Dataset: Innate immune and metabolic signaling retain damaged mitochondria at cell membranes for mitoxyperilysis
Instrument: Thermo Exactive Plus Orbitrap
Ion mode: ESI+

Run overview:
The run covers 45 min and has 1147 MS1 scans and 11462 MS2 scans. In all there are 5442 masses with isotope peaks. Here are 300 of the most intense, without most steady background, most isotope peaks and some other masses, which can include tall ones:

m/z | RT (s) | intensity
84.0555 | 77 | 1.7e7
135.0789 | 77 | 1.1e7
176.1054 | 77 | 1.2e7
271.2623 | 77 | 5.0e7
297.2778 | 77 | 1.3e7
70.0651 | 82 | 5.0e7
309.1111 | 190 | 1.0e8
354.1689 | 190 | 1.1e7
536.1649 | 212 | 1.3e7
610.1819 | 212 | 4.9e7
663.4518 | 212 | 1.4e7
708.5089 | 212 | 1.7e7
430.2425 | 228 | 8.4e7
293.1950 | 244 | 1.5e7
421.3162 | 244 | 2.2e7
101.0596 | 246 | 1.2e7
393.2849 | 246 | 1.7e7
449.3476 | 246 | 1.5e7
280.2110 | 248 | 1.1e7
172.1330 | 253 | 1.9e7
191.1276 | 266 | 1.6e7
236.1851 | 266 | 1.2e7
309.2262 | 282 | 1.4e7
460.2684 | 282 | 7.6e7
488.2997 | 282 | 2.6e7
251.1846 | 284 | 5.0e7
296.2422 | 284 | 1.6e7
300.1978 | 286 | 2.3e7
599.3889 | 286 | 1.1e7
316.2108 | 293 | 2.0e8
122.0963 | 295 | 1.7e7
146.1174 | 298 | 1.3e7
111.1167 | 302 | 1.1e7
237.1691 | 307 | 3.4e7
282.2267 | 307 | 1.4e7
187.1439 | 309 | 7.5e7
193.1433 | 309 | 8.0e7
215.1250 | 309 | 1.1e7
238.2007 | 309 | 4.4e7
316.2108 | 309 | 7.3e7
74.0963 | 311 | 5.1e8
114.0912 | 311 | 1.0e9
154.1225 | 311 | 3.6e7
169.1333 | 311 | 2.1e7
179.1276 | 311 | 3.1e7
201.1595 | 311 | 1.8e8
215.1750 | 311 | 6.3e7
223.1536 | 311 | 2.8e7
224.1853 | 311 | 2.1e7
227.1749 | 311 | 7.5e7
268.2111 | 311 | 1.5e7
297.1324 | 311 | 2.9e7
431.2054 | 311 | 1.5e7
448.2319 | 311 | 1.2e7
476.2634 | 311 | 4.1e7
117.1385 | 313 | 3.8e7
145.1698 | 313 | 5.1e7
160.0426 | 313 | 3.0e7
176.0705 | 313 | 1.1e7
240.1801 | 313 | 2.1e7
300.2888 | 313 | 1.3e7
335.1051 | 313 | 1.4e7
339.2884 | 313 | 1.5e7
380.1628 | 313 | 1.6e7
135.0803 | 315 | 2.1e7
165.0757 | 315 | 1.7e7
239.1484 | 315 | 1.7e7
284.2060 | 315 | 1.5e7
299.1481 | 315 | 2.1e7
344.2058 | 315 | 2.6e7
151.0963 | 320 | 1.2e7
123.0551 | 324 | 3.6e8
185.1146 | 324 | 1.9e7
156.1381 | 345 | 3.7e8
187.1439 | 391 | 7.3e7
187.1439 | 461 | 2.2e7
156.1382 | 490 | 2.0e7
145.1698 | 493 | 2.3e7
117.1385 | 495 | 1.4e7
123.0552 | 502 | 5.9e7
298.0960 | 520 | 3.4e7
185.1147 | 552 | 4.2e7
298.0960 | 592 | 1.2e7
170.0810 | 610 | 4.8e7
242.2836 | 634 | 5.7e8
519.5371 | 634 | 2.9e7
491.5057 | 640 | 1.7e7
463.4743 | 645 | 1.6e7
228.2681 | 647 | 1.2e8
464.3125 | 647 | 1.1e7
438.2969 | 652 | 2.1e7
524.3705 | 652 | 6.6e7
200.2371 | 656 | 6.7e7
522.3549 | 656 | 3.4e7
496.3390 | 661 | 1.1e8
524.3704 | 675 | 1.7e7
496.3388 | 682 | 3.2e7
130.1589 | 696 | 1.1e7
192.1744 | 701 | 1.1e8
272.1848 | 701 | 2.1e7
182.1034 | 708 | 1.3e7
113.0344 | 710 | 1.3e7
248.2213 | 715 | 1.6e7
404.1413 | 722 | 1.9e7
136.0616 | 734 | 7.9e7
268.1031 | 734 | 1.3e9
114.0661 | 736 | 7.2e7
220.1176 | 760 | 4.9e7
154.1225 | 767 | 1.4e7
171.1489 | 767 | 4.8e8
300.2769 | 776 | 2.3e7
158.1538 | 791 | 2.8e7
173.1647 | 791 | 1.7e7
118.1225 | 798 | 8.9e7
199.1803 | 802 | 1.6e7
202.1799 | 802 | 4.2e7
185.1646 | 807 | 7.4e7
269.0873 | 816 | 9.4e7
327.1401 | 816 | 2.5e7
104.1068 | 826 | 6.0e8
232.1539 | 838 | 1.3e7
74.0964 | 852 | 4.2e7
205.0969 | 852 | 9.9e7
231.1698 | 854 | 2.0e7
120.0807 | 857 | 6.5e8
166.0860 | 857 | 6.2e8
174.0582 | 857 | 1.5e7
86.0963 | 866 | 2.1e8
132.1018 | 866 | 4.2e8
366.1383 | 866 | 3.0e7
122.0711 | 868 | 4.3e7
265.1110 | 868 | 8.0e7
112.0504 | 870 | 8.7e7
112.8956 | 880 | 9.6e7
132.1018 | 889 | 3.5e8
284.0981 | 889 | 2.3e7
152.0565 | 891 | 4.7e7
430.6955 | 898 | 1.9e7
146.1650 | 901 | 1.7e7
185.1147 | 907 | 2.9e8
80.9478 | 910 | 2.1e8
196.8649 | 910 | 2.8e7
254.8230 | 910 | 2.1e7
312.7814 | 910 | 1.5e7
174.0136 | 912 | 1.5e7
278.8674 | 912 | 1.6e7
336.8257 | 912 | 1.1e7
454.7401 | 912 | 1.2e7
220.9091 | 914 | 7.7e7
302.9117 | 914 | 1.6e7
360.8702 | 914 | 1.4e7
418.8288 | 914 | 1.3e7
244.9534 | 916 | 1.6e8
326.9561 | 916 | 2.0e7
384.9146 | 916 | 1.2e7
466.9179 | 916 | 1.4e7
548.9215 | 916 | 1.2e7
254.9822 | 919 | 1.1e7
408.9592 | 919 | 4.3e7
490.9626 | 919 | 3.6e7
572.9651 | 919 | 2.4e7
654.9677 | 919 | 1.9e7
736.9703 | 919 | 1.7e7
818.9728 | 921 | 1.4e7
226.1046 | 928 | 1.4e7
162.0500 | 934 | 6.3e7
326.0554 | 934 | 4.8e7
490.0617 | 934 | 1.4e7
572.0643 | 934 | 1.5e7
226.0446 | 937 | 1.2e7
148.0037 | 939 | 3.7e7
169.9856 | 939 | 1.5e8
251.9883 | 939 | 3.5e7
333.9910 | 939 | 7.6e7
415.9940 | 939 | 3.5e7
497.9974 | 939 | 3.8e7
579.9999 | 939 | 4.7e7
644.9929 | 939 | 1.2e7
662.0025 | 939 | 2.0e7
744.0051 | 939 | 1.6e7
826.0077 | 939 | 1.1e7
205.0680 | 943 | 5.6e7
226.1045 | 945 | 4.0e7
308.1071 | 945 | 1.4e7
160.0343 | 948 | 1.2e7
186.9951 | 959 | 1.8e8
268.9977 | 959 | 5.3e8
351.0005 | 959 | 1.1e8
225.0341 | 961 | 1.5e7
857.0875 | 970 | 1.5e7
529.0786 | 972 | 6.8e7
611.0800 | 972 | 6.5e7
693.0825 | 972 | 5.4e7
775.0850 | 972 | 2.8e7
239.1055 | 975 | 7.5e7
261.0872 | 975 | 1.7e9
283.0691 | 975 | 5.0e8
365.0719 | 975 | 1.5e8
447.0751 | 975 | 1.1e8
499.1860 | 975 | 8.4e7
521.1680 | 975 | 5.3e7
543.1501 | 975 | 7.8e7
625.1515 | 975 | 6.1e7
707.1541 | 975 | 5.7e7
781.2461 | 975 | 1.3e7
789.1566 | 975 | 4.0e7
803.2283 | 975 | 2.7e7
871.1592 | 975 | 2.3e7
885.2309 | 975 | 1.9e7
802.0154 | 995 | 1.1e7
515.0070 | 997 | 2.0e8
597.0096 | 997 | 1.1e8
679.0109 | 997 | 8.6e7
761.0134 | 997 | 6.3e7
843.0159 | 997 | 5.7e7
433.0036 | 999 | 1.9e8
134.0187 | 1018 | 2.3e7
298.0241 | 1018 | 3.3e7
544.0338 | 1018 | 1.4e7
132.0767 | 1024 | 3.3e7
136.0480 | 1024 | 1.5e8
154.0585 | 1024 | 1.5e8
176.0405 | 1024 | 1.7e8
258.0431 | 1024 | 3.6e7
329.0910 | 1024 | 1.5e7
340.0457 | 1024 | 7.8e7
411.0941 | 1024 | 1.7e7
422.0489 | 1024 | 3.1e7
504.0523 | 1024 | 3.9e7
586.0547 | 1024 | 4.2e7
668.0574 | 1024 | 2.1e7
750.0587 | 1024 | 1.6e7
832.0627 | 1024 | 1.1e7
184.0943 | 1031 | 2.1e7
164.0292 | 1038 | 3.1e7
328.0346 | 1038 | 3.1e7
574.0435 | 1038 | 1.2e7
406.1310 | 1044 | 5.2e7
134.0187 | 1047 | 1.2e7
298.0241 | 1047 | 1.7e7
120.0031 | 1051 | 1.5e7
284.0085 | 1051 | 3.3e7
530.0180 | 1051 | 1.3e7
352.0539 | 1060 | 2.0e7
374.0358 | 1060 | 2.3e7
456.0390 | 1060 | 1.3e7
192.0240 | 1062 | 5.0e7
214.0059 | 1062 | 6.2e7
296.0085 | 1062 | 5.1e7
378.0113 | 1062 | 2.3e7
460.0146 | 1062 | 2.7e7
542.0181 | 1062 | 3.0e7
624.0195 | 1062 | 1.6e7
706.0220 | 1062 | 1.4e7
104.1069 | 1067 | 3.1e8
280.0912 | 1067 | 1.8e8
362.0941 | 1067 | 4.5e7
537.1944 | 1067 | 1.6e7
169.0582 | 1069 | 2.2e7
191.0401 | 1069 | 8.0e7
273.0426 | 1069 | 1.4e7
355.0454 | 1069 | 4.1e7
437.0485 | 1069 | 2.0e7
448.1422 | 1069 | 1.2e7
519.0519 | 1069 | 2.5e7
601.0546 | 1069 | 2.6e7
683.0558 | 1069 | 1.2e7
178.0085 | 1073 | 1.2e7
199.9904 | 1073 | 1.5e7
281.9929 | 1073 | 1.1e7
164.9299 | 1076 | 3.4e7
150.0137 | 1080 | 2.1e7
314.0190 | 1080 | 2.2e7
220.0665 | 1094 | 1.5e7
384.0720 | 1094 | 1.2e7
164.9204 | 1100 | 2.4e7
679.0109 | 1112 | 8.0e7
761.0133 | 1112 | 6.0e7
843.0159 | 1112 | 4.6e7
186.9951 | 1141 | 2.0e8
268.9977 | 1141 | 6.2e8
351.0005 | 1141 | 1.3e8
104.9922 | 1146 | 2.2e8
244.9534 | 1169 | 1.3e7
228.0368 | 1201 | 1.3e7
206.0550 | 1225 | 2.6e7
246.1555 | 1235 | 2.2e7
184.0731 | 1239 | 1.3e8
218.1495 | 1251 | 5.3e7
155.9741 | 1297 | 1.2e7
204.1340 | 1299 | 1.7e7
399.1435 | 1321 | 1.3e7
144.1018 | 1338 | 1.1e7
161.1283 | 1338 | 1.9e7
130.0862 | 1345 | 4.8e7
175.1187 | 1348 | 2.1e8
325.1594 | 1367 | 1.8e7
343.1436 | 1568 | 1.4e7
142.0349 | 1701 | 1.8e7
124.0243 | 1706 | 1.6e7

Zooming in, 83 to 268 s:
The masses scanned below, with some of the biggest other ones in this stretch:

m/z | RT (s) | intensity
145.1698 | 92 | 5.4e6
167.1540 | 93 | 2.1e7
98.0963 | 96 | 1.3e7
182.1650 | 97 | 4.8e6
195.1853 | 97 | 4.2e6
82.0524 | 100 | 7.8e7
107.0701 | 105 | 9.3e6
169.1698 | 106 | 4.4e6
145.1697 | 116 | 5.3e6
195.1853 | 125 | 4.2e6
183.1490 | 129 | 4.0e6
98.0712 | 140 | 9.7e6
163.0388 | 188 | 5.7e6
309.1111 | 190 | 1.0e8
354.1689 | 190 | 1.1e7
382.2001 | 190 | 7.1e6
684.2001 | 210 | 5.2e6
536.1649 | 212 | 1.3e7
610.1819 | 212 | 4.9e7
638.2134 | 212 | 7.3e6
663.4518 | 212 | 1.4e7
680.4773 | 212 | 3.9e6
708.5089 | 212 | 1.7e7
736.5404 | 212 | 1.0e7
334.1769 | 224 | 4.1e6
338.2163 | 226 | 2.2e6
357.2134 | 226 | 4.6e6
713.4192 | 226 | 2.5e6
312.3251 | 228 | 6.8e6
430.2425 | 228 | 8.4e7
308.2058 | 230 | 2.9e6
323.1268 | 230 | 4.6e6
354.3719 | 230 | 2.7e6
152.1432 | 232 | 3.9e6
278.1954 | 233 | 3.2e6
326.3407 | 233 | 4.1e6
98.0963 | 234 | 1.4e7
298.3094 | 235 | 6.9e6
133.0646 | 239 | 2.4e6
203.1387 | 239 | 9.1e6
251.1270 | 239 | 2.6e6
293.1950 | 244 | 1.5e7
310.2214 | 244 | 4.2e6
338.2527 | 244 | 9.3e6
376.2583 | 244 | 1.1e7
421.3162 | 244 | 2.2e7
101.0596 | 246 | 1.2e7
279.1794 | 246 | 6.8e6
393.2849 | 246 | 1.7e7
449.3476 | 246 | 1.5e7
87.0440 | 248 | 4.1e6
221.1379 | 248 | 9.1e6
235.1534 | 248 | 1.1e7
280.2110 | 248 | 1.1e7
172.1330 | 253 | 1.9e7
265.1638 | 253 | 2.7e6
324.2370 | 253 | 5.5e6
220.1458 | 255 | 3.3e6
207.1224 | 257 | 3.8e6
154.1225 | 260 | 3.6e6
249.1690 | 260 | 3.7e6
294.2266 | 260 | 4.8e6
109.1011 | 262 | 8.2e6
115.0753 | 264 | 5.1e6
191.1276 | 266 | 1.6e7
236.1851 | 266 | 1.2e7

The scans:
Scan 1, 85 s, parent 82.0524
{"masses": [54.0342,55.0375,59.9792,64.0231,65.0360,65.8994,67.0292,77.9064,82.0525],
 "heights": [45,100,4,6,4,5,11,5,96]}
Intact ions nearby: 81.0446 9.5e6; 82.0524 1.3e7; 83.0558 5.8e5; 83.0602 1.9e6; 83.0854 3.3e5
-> Small ions: 67.0292 C3H3N2+, 54.0342 C3H4N+.

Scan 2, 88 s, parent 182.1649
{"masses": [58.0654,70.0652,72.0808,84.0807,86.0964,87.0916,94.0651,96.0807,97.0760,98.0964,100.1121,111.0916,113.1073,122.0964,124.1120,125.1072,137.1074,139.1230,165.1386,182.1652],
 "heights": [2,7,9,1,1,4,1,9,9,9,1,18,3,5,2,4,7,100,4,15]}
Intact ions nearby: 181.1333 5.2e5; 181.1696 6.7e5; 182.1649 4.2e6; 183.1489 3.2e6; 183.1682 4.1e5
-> C10H20N3+; most likely C10H19N3 as [M+H]+. No structure assigned. Estimated probability 0.81.

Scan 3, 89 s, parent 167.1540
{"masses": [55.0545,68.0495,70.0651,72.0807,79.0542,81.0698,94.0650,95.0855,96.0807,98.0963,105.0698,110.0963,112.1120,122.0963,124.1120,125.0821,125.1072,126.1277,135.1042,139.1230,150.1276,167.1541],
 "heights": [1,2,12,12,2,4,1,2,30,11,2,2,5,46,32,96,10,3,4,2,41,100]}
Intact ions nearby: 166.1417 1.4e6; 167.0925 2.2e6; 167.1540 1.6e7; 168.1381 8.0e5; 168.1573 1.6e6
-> Losses from the precursor: NH3 to 150.1276, C3H6 to 125.1072, C2H7N to 122.0963. Ion formula C10H19N2+; adduct and structure open. Estimated probability 0.99. Likely class: Organonitrogen compounds.

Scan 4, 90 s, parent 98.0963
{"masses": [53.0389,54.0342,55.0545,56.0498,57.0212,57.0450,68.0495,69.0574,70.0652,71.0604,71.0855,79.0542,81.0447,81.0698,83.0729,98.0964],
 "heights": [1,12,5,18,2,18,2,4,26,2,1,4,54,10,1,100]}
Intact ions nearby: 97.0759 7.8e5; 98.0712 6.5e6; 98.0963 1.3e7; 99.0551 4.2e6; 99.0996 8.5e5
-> Losses from the precursor: NH3 to 81.0698, C2H4 to 70.0652, C3H6 to 56.0498. C6H12N+; most likely C6H11N as [M+H]+. No structure assigned.

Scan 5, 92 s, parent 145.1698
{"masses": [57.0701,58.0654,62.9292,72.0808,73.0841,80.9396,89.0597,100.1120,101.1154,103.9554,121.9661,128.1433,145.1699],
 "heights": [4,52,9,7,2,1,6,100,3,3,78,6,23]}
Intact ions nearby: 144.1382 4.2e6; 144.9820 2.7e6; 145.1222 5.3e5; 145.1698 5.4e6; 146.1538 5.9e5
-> C8H21N2+; most likely C8H20N2 as [M+H]+. No structure assigned. Estimated probability 0.99.

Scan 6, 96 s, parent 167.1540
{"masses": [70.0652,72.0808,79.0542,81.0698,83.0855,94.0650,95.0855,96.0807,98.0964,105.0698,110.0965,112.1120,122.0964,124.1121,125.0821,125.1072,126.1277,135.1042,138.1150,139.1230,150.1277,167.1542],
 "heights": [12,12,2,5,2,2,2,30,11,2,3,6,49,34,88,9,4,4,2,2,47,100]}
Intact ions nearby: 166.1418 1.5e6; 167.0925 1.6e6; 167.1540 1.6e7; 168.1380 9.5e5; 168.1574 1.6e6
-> Losses from the precursor: NH3 to 150.1277, C3H6 to 125.1072, C2H7N to 122.0964. Ion formula C10H19N2+; adduct and structure open. Estimated probability 0.99. Likely class: Organonitrogen compounds.

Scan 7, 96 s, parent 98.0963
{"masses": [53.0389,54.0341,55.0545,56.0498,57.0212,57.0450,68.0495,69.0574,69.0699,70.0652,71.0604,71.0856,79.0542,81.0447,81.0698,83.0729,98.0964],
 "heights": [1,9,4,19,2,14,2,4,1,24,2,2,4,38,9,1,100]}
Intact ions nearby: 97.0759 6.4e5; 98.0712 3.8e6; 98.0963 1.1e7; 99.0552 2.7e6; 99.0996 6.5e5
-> Losses from the precursor: NH3 to 81.0698, C2H4 to 70.0652, C3H6 to 56.0498. C6H12N+; most likely C6H11N as [M+H]+. No structure assigned. Estimated probability 0.87.

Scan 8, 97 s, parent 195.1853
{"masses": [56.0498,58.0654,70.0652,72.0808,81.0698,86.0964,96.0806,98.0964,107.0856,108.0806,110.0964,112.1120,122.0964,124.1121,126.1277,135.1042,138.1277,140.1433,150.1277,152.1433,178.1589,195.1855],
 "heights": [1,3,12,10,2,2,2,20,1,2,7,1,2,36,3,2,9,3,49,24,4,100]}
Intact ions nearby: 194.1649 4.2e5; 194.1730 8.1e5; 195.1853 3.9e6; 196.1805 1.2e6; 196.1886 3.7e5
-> Ion formula C12H23N2+; adduct and structure open. Estimated probability 0.98.

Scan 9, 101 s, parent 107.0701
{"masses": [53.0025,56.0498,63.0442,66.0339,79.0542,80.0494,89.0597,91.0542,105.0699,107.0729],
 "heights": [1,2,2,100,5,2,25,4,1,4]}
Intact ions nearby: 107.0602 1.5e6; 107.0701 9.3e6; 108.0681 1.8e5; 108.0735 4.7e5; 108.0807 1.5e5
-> Losses from the precursor: H2O to 89.0597. Ion formula C4H11O3+; adduct and structure open. Much of the strong signal is not assigned to this ion.

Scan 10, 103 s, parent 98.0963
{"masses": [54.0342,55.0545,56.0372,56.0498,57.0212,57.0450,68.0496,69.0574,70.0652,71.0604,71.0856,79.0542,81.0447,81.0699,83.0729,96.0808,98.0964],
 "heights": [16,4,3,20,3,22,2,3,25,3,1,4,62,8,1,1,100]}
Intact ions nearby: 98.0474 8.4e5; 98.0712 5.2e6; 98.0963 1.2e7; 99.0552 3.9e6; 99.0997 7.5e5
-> Losses from the precursor: NH3 to 81.0699, C2H4 to 70.0652, C3H6 to 56.0498. C6H12N+; most likely C6H11N as [M+H]+. No structure assigned.

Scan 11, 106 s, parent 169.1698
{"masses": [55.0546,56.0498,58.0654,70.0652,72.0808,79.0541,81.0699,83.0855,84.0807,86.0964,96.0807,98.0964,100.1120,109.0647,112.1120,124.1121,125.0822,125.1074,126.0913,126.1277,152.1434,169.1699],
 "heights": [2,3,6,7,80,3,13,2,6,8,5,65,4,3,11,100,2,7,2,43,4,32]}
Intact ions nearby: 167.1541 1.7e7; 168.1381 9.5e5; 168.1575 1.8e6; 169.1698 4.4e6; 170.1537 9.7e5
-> Ion formula C10H21N2+; adduct and structure open. Estimated probability 0.97.

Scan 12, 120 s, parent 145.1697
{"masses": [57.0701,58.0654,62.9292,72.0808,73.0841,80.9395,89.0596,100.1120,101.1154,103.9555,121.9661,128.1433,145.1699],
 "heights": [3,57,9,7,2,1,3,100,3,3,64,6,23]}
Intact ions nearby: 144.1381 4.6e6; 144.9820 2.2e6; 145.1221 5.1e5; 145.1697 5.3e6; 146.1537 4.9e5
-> C8H21N2+; most likely C8H20N2 as [M+H]+. No structure assigned. Estimated probability 0.99.

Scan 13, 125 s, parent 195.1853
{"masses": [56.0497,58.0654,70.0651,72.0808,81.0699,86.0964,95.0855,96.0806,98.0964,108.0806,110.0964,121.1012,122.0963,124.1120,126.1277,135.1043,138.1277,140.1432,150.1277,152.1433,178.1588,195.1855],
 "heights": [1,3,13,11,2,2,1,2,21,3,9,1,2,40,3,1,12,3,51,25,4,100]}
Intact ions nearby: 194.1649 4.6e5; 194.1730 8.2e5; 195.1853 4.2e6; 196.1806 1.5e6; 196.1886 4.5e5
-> Ion formula C12H23N2+; adduct and structure open. Estimated probability 0.98.

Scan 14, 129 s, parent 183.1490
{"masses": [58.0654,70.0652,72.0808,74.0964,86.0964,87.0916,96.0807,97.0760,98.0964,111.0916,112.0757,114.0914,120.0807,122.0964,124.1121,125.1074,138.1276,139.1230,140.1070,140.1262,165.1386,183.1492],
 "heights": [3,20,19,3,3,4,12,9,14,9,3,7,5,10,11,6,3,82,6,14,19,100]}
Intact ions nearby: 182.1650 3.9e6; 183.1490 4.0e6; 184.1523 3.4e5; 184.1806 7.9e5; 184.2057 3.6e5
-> Tentative composition C10H19N2O+. Estimated probability 0.84.

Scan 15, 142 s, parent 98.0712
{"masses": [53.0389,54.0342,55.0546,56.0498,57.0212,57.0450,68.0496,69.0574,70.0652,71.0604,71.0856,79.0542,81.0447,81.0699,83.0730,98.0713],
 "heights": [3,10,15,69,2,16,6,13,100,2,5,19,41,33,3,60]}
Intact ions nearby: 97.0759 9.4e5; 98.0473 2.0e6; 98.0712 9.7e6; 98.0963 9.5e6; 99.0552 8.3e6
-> Losses from the precursor: NH3 to 81.0447. C4H8N3+; most likely C4H7N3 as [M+H]+. No structure assigned. The spectrum may be mixed.

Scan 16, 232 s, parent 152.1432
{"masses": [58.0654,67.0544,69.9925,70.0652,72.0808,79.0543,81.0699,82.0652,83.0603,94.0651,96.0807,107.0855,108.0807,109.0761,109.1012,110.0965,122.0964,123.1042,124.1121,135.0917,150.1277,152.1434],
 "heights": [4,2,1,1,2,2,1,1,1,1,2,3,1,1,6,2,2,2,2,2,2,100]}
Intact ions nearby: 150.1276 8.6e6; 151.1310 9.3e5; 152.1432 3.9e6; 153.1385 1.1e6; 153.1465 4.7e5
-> Ion formula C10H18N+; adduct and structure open. Estimated probability 0.93.

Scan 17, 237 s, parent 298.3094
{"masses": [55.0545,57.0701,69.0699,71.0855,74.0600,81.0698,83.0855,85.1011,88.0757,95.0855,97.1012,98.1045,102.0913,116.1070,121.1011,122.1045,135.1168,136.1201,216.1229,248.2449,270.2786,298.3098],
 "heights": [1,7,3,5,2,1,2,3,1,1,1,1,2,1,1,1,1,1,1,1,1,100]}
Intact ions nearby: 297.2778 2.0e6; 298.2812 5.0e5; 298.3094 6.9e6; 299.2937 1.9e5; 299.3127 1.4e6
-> C19H40NO+; most likely C19H39NO as [M+H]+. No structure assigned. Estimated probability 0.91.
Candidates for C19H39NO [M+H]+, with the chance of each: N-methyloctadecanamide, CCCCCCCCCCCCCCCCCC(=O)NC 0.49; nonadecanamide, CCCCCCCCCCCCCCCCCCC(N)=O 0.07; something else 0.44

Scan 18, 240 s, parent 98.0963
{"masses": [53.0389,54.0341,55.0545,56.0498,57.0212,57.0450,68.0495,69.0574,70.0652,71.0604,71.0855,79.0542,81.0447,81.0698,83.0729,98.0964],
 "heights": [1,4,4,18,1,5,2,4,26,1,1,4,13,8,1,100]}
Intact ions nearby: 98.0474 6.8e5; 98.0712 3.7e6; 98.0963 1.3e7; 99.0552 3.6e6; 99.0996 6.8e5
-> Ion formula C6H12N+; adduct and structure open. Estimated probability 0.99.

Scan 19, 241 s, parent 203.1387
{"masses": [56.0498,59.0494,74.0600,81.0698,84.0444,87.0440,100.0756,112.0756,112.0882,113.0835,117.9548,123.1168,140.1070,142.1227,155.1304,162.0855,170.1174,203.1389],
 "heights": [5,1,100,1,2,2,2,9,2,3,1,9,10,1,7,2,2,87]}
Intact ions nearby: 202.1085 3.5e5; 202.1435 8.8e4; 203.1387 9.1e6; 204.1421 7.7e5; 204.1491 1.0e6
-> Tentative composition C9H19N2O3+. Estimated probability 0.68.

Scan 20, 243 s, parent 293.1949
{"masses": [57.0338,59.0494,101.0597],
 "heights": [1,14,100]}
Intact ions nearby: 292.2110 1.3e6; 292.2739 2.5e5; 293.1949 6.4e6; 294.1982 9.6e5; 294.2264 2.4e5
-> C14H29O6+; most likely C14H28O6 as [M+H]+. No structure assigned. Estimated probability 0.99.

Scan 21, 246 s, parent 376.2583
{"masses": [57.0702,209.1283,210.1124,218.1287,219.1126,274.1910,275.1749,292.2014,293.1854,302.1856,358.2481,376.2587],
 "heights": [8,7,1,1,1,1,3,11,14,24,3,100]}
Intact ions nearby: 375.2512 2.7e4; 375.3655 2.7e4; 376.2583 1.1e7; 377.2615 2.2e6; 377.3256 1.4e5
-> Ion formula C21H34N3O3+; adduct and structure open. Estimated probability 0.93.

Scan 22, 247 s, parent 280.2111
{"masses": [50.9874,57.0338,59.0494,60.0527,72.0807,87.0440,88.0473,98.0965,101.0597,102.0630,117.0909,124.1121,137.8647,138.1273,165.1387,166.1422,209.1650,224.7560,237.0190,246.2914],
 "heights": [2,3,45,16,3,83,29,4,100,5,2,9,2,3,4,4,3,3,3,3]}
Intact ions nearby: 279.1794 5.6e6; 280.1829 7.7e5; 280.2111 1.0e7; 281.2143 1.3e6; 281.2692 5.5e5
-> C13H30NO5+; most likely C13H26O5 as [M+NH4]+. No structure assigned. Estimated probability 0.91.

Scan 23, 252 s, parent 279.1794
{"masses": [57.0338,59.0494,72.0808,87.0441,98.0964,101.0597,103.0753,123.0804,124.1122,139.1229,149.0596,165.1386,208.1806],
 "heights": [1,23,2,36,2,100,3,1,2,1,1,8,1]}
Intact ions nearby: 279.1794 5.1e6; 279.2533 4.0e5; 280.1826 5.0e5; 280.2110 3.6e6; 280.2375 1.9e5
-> C13H27O6+; most likely C13H26O6 as [M+H]+. No structure assigned. Estimated probability 0.82.

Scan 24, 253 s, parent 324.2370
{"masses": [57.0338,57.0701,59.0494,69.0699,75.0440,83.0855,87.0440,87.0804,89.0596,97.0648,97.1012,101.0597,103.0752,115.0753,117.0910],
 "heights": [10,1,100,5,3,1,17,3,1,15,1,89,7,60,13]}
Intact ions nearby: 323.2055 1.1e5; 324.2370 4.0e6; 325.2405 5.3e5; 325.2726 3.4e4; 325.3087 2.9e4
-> Tentative composition C15H34NO6+. Estimated probability 0.75.

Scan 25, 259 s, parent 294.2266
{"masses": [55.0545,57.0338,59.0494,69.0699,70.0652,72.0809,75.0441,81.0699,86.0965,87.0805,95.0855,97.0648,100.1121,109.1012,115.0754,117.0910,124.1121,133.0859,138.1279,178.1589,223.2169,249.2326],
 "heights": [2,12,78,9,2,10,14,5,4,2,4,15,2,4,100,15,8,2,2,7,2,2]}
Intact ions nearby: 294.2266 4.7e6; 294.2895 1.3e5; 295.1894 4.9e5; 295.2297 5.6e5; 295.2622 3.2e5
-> C14H32NO5+; most likely C14H28O5 as [M+NH4]+. No structure assigned. Estimated probability 0.90.

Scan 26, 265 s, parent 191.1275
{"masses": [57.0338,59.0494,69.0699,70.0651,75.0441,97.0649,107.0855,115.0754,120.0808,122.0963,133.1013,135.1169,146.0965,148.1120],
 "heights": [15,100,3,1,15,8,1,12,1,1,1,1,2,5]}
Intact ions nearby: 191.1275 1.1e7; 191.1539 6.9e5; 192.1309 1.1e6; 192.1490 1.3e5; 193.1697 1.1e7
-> C9H19O4+; most likely C9H18O4 as [M+H]+. No structure assigned. Estimated probability 0.82.

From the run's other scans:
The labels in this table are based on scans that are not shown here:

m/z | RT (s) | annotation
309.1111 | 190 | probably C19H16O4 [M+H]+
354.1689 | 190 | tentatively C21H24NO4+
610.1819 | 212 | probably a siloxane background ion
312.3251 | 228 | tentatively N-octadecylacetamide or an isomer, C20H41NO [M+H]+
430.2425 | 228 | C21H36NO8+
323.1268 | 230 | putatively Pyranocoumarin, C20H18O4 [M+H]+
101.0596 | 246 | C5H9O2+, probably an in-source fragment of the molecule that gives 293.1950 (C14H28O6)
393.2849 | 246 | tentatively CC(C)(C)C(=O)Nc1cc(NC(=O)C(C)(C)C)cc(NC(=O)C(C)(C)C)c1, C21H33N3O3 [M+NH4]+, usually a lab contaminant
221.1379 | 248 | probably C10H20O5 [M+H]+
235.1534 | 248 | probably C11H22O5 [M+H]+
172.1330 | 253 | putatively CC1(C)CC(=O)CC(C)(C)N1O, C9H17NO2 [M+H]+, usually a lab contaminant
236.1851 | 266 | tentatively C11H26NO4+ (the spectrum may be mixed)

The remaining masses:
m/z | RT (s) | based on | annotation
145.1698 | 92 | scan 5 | probably C8H20N2 [M+H]+
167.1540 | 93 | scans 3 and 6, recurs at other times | C10H19N2+ (perhaps background, or a peak's tail)
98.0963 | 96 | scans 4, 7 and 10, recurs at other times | probably C6H11N [M+H]+ (perhaps background, or a peak's tail)
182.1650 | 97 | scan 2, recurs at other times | probably C10H19N3 [M+H]+ (perhaps background, or a peak's tail)
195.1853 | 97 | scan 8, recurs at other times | C12H23N2+ (perhaps background, or a peak's tail)
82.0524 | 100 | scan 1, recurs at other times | unknown (perhaps background, or a peak's tail)
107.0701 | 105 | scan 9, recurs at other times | probably C4H11O3+ (the spectrum may be mixed) (perhaps background, or a peak's tail)
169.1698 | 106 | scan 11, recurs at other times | C10H21N2+ (perhaps background, or a peak's tail)
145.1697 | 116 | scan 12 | probably C8H20N2 [M+H]+
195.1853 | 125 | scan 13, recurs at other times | C12H23N2+ (perhaps background, or a peak's tail)
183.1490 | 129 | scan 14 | tentatively C10H19N2O+
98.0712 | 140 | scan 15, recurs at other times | probably C4H7N3 [M+H]+ (the spectrum may be mixed) (perhaps background, or a peak's tail)
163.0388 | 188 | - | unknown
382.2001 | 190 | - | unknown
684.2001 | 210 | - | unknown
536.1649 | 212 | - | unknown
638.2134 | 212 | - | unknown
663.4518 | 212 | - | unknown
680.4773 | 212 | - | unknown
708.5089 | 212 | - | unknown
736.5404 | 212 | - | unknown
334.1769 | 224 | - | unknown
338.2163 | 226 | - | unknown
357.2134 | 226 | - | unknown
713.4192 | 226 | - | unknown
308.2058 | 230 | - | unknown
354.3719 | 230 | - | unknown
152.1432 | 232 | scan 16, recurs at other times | C10H18N+ (perhaps background, or a peak's tail)
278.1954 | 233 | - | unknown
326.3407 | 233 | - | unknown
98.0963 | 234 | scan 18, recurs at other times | C6H12N+ (perhaps background, or a peak's tail)
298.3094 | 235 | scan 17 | probably C19H39NO [M+H]+
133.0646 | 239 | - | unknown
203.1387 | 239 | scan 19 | tentatively C9H19N2O3+
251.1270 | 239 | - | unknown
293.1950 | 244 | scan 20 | probably C14H28O6 [M+H]+
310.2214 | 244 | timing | probably [M+NH4]+ of the molecule that gives 293.1950 (C14H28O6)
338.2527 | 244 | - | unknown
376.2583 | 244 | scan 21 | C21H34N3O3+
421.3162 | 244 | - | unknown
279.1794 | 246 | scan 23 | probably C13H26O6 [M+H]+
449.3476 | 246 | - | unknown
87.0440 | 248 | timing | probably an in-source fragment of the molecule that gives 280.2110 (C13H26O5)
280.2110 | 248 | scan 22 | probably C13H26O5 [M+NH4]+
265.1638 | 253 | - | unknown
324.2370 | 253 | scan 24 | tentatively C15H34NO6+
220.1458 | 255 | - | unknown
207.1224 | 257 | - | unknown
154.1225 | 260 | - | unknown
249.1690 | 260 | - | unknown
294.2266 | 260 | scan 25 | probably C14H28O5 [M+NH4]+
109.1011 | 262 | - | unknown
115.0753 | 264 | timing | probably an in-source fragment of the molecule that gives 191.1276 (C9H18O4)
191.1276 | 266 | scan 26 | probably C9H18O4 [M+H]+

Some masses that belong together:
- At 244 s, 3 masses probably come from one molecule, C14H28O6: 293.1950 [M+H]+, 310.2214 [M+NH4]+ and 101.0596 fragment.
- At 248 s, 2 masses probably come from one molecule, C13H26O5: 280.2110 [M+NH4]+ and 87.0440 fragment.
- At 266 s, 2 masses probably come from one molecule, C9H18O4: 191.1276 [M+H]+ and 115.0753 fragment.